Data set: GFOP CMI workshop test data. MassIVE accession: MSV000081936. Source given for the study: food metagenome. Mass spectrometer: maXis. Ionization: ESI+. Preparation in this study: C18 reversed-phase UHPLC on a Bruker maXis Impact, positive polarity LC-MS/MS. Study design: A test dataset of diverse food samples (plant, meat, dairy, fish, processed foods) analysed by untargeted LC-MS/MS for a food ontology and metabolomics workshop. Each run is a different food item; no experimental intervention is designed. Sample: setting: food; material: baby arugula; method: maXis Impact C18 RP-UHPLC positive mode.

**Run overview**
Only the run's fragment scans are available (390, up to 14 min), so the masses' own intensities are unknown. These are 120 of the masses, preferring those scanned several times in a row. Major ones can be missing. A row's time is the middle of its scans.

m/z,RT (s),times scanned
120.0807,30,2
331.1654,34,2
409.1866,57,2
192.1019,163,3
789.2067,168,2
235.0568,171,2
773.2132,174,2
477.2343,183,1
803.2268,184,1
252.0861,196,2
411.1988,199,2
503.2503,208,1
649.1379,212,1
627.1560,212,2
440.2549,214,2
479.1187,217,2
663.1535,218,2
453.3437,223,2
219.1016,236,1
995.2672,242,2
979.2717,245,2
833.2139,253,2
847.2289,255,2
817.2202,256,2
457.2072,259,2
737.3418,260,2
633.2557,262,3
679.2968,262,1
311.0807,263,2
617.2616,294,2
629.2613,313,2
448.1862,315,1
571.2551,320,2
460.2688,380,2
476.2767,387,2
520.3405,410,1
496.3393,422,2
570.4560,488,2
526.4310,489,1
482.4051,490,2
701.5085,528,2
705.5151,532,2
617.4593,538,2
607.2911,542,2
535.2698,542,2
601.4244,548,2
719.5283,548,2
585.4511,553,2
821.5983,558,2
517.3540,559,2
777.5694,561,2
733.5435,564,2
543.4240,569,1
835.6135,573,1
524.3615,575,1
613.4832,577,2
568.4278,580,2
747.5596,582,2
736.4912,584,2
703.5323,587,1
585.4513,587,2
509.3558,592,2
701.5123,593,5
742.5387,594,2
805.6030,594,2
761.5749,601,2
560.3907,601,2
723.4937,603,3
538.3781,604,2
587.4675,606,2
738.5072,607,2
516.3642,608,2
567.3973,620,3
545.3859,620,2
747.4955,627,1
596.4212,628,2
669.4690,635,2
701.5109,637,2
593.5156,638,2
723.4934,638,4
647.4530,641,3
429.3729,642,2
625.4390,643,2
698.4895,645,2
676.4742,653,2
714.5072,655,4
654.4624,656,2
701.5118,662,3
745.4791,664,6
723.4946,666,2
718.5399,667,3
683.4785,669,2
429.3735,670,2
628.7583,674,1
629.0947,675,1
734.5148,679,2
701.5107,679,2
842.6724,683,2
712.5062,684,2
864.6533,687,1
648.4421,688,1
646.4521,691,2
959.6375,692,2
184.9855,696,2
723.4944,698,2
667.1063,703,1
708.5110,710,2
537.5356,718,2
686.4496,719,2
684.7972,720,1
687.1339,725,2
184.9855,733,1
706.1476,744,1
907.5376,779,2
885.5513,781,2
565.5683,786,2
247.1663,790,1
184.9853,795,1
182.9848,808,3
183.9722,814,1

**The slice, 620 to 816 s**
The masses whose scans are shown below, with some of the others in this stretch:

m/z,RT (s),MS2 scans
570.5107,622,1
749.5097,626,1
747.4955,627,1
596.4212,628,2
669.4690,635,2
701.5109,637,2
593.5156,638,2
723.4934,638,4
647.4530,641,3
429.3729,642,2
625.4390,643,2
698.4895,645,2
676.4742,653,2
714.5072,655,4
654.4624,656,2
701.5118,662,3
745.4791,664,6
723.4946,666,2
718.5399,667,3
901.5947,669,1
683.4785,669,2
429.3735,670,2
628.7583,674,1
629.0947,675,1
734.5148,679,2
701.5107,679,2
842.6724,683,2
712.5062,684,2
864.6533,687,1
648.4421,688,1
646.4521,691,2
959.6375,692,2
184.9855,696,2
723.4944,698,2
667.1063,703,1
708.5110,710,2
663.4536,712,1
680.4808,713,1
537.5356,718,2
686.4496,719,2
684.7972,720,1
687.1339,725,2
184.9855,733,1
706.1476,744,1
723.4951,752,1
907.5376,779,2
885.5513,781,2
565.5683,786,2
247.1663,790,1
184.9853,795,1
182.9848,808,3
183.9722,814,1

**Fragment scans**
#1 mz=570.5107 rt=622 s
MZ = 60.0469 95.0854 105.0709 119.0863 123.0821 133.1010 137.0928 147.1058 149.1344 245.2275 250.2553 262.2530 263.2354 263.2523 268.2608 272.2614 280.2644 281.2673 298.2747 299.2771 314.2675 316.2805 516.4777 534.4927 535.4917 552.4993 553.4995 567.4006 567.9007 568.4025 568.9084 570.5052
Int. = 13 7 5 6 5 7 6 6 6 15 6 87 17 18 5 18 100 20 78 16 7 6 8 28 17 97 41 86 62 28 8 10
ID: Losses from the precursor: H2O to 552.4993. Formula candidates: C34H68NO5+, score 0.93. The first would be C34H67NO5 as [M+H]+. Under C34H68NO5+: assigned product ions: 552.4993 C34H66NO4+, 516.4777 C34H62NO2+, 314.2675 C18H36NO3+, 298.2747 C18H36NO2+, 280.2644 C18H34NO+, 262.2530 C18H32N+, 245.2275 C18H29+, 133.1010 C10H13+, 119.0863 C9H11+, 95.0854 C7H11+. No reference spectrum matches.

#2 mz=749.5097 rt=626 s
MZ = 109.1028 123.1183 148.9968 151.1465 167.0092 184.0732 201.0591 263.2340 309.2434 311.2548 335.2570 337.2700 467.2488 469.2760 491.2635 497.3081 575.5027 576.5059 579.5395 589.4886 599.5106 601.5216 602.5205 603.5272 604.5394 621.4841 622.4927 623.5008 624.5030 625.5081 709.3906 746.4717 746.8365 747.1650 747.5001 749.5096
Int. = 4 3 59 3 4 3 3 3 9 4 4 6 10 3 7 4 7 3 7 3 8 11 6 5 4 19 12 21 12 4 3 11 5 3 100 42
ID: Ion formula C41H75NaO8P+; adduct and structure open.
Annotated peaks: 148.9968 C2H7NaO4P+ | 309.2434 C19H33O3+ | 337.2700 C19H38NaO3+ | 601.5216 C39H69O4+ loss of C2H6NaO4P | 749.5096 precursor

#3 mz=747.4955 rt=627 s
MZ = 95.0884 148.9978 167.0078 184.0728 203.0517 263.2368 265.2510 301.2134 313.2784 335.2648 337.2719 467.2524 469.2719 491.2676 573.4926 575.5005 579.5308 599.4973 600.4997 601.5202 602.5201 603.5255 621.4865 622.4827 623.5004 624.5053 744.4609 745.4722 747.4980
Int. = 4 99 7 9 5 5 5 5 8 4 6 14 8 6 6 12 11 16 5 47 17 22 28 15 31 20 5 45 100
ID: C41H73NaO8P+; most likely C41H73O8P as [M+Na]+. No structure assigned.
Annotated peaks: 148.9978 C2H7NaO4P+ | 167.0078 C2H9NaO5P+ | 263.2368 C18H31O+ | 265.2510 C16H34NaO+ | 301.2134 C18H30NaO2+ | 467.2524 C23H41NaO6P+ | 469.2719 C25H42O6P+ | 601.5202 C39H69O4+ loss of C2H4NaO4P | 623.5004 C39H68NaO4+ loss of C2H5O4P | 624.5053 C39H69NaO4+• | 747.4980 precursor

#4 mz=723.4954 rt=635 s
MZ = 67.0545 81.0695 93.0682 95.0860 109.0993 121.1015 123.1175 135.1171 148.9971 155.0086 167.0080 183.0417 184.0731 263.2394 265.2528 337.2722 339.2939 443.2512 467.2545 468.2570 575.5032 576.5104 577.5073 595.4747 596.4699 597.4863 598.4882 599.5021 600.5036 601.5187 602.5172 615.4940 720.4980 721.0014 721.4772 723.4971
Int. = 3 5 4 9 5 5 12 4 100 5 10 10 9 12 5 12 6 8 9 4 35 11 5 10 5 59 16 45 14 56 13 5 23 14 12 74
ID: C39H73NaO8P+; most likely C39H73O8P as [M+Na]+. No structure assigned.
Possible structures for C39H73O8P [M+Na]+ (probability): 1-palmitoyl-2-linoleoyl-glycero-3-phosphoethanol, CCCCCC=CCC=CCCCCCCCC(=O)OC(COC(=O)CCCCCCCCCCCCCCC)COP(=O)(O)OCC, p=19% | CCCCCC=CCC=CCCCCCCCC(=O)OCC(COP(=O)(O)OCC)OC(=O)CCCCCCCCCCCCCCC, p=11% | CCCCCC=CCC=CCCCCCCCC(=O)OC(COC(=O)C(C)CCCCCCCCCCCCC)COP(=O)(O)OCC, p=4% | CCCCCC=CCC=CCCCCCCCCCC(=O)OC(COC(=O)CCCCCCCCCCCCC)COP(=O)(O)OCC, p=3% | CCCCC=CCC=CCCCCCCCC(=O)OC(COC(=O)CCCCCCCCCCCCCCCC)COP(=O)(O)OCC, p=3% | not listed, p=60%
Annotated peaks: 81.0695 C6H9+ | 95.0860 C7H11+ | 121.1015 C9H13+ | 123.1175 C9H15+ | 135.1171 C10H15+ | 148.9971 C2H7NaO4P+ | 167.0080 C2H9NaO5P+ | 265.2528 C18H33O+ | 443.2512 C21H41NaO6P+ | 467.2545 C23H41NaO6P+ | 599.5021 C37H68NaO4+ loss of C2H5O4P | 601.5187 C37H70NaO4+ loss of C2H3O4P | 615.4940 C37H68NaO5+ loss of C2H5O3P | 723.4971 precursor

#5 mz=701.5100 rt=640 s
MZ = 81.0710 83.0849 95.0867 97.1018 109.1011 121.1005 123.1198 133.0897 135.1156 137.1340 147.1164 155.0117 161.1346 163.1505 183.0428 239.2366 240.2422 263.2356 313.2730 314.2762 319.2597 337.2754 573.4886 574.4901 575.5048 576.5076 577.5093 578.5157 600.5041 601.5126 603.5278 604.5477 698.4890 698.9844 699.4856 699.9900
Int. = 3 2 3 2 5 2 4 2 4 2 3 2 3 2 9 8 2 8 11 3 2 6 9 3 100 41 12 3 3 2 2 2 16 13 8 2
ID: Elutes with scan 4, and together they fit one molecule, C39H73O8P, as [M+Na]+ there and [M+H]+ here. That would make the ion C39H74O8P+.
Annotated peaks: 109.1011 C8H13+ | 239.2366 C16H31O+ | 263.2356 C18H31O+ | 313.2730 C19H37O3+ | 337.2754 C21H37O3+ | 573.4886 C37H65O4+ | 575.5048 C37H67O4+ loss of C2H7O4P

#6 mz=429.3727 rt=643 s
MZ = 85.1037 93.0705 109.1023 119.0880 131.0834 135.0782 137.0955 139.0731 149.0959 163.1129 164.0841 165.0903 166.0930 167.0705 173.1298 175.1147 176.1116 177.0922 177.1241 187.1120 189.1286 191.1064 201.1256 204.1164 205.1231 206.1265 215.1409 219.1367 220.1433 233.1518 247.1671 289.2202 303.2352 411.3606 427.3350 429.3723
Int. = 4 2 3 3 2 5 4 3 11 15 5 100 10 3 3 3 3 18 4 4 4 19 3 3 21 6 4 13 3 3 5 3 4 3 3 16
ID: Ion formula C29H49O2+; adduct and structure open. This scan alone may not settle the call.
Annotated peaks: 137.0955 C9H13O+ | 149.0959 C10H13O+ | 165.0903 C10H13O2+ | 191.1064 C12H15O2+ | 205.1231 C13H17O2+ | 429.3723 precursor

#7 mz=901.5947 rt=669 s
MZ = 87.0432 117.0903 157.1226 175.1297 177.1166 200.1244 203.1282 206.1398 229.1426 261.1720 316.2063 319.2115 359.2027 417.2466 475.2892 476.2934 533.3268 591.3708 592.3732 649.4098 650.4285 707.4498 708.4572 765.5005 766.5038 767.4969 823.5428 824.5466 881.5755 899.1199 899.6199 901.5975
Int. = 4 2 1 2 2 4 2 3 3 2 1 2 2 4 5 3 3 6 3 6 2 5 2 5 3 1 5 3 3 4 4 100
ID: By mass alone: 157.1226 C9H17O2+, 87.0432 C4H7O2+. Formula: undetermined. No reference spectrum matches.

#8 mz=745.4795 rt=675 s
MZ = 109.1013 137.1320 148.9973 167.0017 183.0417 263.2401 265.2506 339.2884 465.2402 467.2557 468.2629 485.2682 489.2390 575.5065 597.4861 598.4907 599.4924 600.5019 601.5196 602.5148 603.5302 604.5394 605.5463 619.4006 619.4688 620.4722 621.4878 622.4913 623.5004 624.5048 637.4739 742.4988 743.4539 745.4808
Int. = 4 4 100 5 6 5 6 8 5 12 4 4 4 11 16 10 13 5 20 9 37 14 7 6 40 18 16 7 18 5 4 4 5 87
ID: C41H71NaO8P+; most likely C41H71O8P as [M+Na]+. No structure assigned. This scan alone may not settle the call.
Annotated peaks: 137.1320 C10H17+ | 148.9973 C2H7NaO4P+ | 265.2506 C16H34NaO+ | 465.2402 C25H38O6P+ | 489.2390 C25H39NaO6P+ | 621.4878 C39H66NaO4+ loss of C2H5O4P | 623.5004 C39H68NaO4+ loss of C2H3O4P | 745.4808 precursor

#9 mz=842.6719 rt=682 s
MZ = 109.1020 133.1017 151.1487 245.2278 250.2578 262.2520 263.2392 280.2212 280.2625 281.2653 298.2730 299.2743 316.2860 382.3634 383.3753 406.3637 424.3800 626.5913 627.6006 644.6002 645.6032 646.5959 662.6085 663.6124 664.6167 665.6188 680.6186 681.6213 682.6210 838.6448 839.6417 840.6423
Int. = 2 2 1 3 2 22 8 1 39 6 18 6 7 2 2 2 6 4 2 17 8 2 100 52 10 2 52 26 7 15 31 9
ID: A weak lead: HexCer 42:2;O4, C48H91NO10, [M+H]+.
Annotated peaks: 262.2520 C18H32N+ | 280.2625 C18H34NO+ | 298.2730 C18H36NO2+ | 316.2860 C18H38NO3+ | 424.3800 C26H50NO3+ | 644.6002 C42H78NO3+ loss of C6H14O7 | 662.6085 C42H80NO4+ loss of C6H12O6 | 680.6186 C42H82NO5+ loss of C6H10O5 | 681.6213 C46H81O3+

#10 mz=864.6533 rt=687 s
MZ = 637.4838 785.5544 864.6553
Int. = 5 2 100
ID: Comes out with scan 9, and the two masses fit one molecule, C48H91NO10, as [M+H]+ there and [M+Na]+ here. That would make the ion C48H91NNaO10+.

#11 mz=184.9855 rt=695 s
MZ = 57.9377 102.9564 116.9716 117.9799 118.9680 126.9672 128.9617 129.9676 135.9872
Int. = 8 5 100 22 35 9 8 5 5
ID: Reads as inorganic or metal-containing ion.

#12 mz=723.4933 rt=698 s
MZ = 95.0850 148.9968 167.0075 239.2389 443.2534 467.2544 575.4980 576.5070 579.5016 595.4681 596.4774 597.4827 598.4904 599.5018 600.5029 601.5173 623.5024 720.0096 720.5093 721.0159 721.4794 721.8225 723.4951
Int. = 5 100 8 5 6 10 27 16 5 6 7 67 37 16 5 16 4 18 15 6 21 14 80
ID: [M+Na]+ of C39H73O8P; a weak lead is CCCCCC=CCC=CCCCCCCCC(=O)OCC(COP(=O)(O)OCC)OC(=O)CCCCCCCCCCCCCCC or something close to it.
Annotated peaks: 95.0850 C7H11+ | 148.9968 C2H7NaO4P+ | 167.0075 C2H9NaO5P+ | 467.2544 C23H41NaO6P+ | 598.4904 C37H67NaO4+• | 599.5018 C37H68NaO4+ loss of C2H5O4P | 601.5173 C37H70NaO4+ loss of C2H3O4P | 723.4951 precursor

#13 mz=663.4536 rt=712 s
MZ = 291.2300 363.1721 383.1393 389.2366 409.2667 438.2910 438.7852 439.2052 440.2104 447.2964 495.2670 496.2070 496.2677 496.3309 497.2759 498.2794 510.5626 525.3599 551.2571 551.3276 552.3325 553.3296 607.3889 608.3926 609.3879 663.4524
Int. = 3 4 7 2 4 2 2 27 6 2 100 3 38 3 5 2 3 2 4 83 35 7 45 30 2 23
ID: Level 2: Tris(2,4-di-tert-butylphenyl)phosphate | C42H63O4P | [M+H]+ | CC(C)(C)c1ccc(OP(=O)(Oc2ccc(C(C)(C)C)cc2C(C)(C)C)Oc2ccc(C(C)(C)C)cc2C(C)(C)C)c(C(C)(C)C)c1.
Annotated peaks: 383.1393 C22H24O4P+ | 439.2052 C26H32O4P+ | 495.2670 C30H40O4P+ loss of C12H24 | 551.3276 C34H48O4P+ loss of C8H16 | 607.3889 C38H56O4P+ loss of C4H8 | 663.4524 precursor

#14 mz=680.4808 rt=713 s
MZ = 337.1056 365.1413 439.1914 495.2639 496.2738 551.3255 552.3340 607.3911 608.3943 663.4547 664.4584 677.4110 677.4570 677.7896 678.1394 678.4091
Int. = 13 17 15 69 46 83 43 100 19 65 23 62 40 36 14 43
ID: Comes out with scan 13, and the two masses fit one molecule, C42H63O4P, as [M+H]+ there and [M+NH4]+ here. Likely Tris(2,4-di-tert-butylphenyl)phosphate, CC(C)(C)c1ccc(OP(=O)(Oc2ccc(C(C)(C)C)cc2C(C)(C)C)Oc2ccc(C(C)(C)C)cc2C(C)(C)C)c(C(C)(C)C)c1 (C42H63O4P, [M+NH4]+).
Possible structures for C42H63O4P [M+NH4]+ (probability): Tris(2,4-di-tert-butylphenyl)phosphate, CC(C)(C)c1ccc(OP(=O)(Oc2ccc(C(C)(C)C)cc2C(C)(C)C)Oc2ccc(C(C)(C)C)cc2C(C)(C)C)c(C(C)(C)C)c1, p=78% | not listed, p=22%
Annotated peaks: 495.2639 C30H40O4P+ loss of C12H27N | 496.2738 C30H41O4P+• | 551.3255 C34H48O4P+ loss of C8H19N | 552.3340 C34H49O4P+• | 607.3911 C38H56O4P+ loss of C4H11N | 663.4547 C42H64O4P+ loss of NH3

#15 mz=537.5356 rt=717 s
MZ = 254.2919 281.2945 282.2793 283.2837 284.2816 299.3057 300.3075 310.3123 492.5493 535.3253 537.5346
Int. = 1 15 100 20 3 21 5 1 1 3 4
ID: [M+H]+ of C34H68N2O2; a weak lead is N-[2-(hexadecanoylamino)ethyl]hexadecanamide, CCCCCCCCCCCCCCCC(=O)NCCNC(=O)CCCCCCCCCCCCCCC or something close to it.
Annotated peaks: 281.2945 C18H37N2+ | 282.2793 C18H36NO+ | 299.3057 C18H39N2O+ | 537.5346 precursor

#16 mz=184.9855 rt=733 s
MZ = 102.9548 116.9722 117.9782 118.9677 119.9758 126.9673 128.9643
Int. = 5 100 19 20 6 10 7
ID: Reads as inorganic or metal-containing ion.

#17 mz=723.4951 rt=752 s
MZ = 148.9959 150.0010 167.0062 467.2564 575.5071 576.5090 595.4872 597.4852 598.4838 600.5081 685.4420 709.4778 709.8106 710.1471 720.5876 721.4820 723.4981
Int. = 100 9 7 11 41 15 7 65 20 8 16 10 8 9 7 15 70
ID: Ion formula probably C41H72O8P+. This ion alone may not settle the call.

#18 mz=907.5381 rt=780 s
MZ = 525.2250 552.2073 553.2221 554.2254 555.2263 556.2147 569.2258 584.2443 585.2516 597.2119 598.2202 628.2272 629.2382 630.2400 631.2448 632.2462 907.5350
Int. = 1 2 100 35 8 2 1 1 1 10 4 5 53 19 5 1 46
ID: Ion formula probably C55H72N4NaO6+.
Possible structures for C55H72N4O6 [M+Na]+ (probability): Pheophytin-b, C=Cc1c(C)c2cc3nc(c4c5[nH]c(cc6nc(cc1[nH]2)C(C=O)=C6CC)c(C)c5C(=O)C4C(=O)OC)C(CCC(=O)OCC=C(C)CCCC(C)CCCC(C)CCCC(C)C)C3C, p=13% | not listed, p=87%
Annotated peaks: 597.2119 C34H30N4NaO5+ | 907.5350 precursor

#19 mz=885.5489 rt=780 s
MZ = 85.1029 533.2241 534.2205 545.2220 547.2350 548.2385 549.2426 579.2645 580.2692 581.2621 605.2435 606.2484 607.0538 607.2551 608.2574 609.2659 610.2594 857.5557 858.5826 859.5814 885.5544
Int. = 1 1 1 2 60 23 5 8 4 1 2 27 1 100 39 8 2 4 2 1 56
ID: C55H73N4O6+; most likely C55H72N4O6 as [M+H]+. No structure assigned.
Annotated peaks: 547.2350 C33H31N4O4+ | 606.2484 C35H34N4O6+• | 607.2551 C35H35N4O6+ | 885.5544 precursor

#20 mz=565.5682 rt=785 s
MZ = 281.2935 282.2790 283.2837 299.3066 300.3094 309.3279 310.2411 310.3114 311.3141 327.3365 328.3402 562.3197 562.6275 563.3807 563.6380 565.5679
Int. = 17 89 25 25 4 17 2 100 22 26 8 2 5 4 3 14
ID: [M+H]+ of C36H72N2O2; probably N-[2-(hexadecanoylamino)ethyl]octadecanamide, CCCCCCCCCCCCCCCCCC(=O)NCCNC(=O)CCCCCCCCCCCCCCC or a near isomer.
Annotated peaks: 282.2790 C18H36NO+ | 299.3066 C18H39N2O+ | 309.3279 C20H41N2+ | 310.3114 C20H40NO+ | 327.3365 C20H43N2O+ | 565.5679 precursor

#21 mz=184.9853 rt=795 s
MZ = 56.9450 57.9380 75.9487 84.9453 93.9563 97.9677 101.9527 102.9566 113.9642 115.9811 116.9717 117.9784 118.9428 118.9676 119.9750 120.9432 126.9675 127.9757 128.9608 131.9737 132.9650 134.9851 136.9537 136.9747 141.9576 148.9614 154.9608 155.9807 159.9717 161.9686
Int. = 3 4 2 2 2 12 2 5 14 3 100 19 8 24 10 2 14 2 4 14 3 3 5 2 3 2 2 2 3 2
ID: Reads as inorganic or metal-containing ion.

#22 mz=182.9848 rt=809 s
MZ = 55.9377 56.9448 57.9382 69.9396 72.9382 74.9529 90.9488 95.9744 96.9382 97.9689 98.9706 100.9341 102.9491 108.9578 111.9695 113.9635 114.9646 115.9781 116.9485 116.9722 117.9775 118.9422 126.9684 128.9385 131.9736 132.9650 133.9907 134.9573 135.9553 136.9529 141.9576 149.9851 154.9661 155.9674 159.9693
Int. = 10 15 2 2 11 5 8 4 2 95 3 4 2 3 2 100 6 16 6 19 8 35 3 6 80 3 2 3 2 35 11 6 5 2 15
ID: Reads as inorganic or metal-containing ion.

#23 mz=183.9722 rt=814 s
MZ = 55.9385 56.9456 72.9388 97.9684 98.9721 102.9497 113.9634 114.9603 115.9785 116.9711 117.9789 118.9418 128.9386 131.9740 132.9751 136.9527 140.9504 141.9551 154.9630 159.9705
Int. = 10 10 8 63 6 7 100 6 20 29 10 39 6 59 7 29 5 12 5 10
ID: Reads as inorganic or metal-containing ion.

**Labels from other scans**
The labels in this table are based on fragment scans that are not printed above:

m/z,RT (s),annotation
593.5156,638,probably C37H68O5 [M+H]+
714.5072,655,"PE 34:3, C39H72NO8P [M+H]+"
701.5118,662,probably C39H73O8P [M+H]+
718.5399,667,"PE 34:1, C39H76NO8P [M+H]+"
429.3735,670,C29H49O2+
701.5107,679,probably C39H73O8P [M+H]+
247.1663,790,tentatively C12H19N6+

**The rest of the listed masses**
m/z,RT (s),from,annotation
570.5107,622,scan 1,no label
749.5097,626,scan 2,C41H75NaO8P+
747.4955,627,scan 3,probably C41H73O8P [M+Na]+
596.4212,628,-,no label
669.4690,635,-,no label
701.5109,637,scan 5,probably C39H73O8P [M+H]+
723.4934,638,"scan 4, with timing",probably [M+Na]+ of the molecule that gives 701.5109 (C39H73O8P)
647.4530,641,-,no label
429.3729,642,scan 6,probably C29H49O2+
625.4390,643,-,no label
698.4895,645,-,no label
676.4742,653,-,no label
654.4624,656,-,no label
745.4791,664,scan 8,probably C41H71O8P [M+Na]+
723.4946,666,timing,probably [M+H]+ of the molecule that gives 745.4791 (C41H71O8P)
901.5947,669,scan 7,no label
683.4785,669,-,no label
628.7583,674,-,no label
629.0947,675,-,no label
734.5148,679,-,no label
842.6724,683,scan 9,"tentatively HexCer 42:2;O4, C48H91NO10 [M+H]+"
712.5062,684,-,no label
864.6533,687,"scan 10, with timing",probably [M+Na]+ of the molecule that gives 842.6724 (tentatively HexCer 42:2;O4)
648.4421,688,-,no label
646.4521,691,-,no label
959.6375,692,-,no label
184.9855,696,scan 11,probably an inorganic or metal-containing ion
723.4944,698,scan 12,"tentatively CCCCCC=CCC=CCCCCCCCC(=O)OCC(COP(=O)(O)OCC)OC(=O)CCCCCCCCCCCCCCC or an isomer, C39H73O8P [M+Na]+"
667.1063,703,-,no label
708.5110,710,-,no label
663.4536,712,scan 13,"putatively Tris(2,4-di-tert-butylphenyl)phosphate, C42H63O4P [M+H]+, usually a lab contaminant"
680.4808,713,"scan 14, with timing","probably [M+NH4]+ of the molecule that gives 663.4536 (putatively Tris(2,4-di-tert-butylphenyl)phosphate), usually a lab contaminant"
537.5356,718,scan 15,"tentatively N-[2-(hexadecanoylamino)ethyl]hexadecanamide or an isomer, C34H68N2O2 [M+H]+, usually a lab contaminant"
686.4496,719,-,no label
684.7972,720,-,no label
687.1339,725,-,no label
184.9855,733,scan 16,probably an inorganic or metal-containing ion
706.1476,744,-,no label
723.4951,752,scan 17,tentatively C41H72O8P+
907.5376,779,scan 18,tentatively C55H72N4NaO6+
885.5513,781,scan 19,probably C55H72N4O6 [M+H]+
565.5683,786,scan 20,"likely N-[2-(hexadecanoylamino)ethyl]octadecanamide or an isomer, C36H72N2O2 [M+H]+, usually a lab contaminant"
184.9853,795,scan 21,probably an inorganic or metal-containing ion
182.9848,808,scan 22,probably an inorganic or metal-containing ion
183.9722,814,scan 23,probably an inorganic or metal-containing ion

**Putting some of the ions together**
- At 637 s, 2 masses probably come from one molecule, C39H73O8P: 701.5109 [M+H]+ and 723.4934 [M+Na]+.
- At 664 s, 2 masses probably come from one molecule, C41H71O8P: 745.4791 [M+Na]+ and 723.4946 [M+H]+.
- At 683 s, 2 masses probably come from one molecule, tentatively HexCer 42:2;O4 (C48H91NO10): 842.6724 [M+H]+ and 864.6533 [M+Na]+.
- At 712 s, 2 masses probably come from one molecule, putatively Tris(2,4-di-tert-butylphenyl)phosphate (C42H63O4P), usually a lab contaminant: 663.4536 [M+H]+ and 680.4808 [M+NH4]+.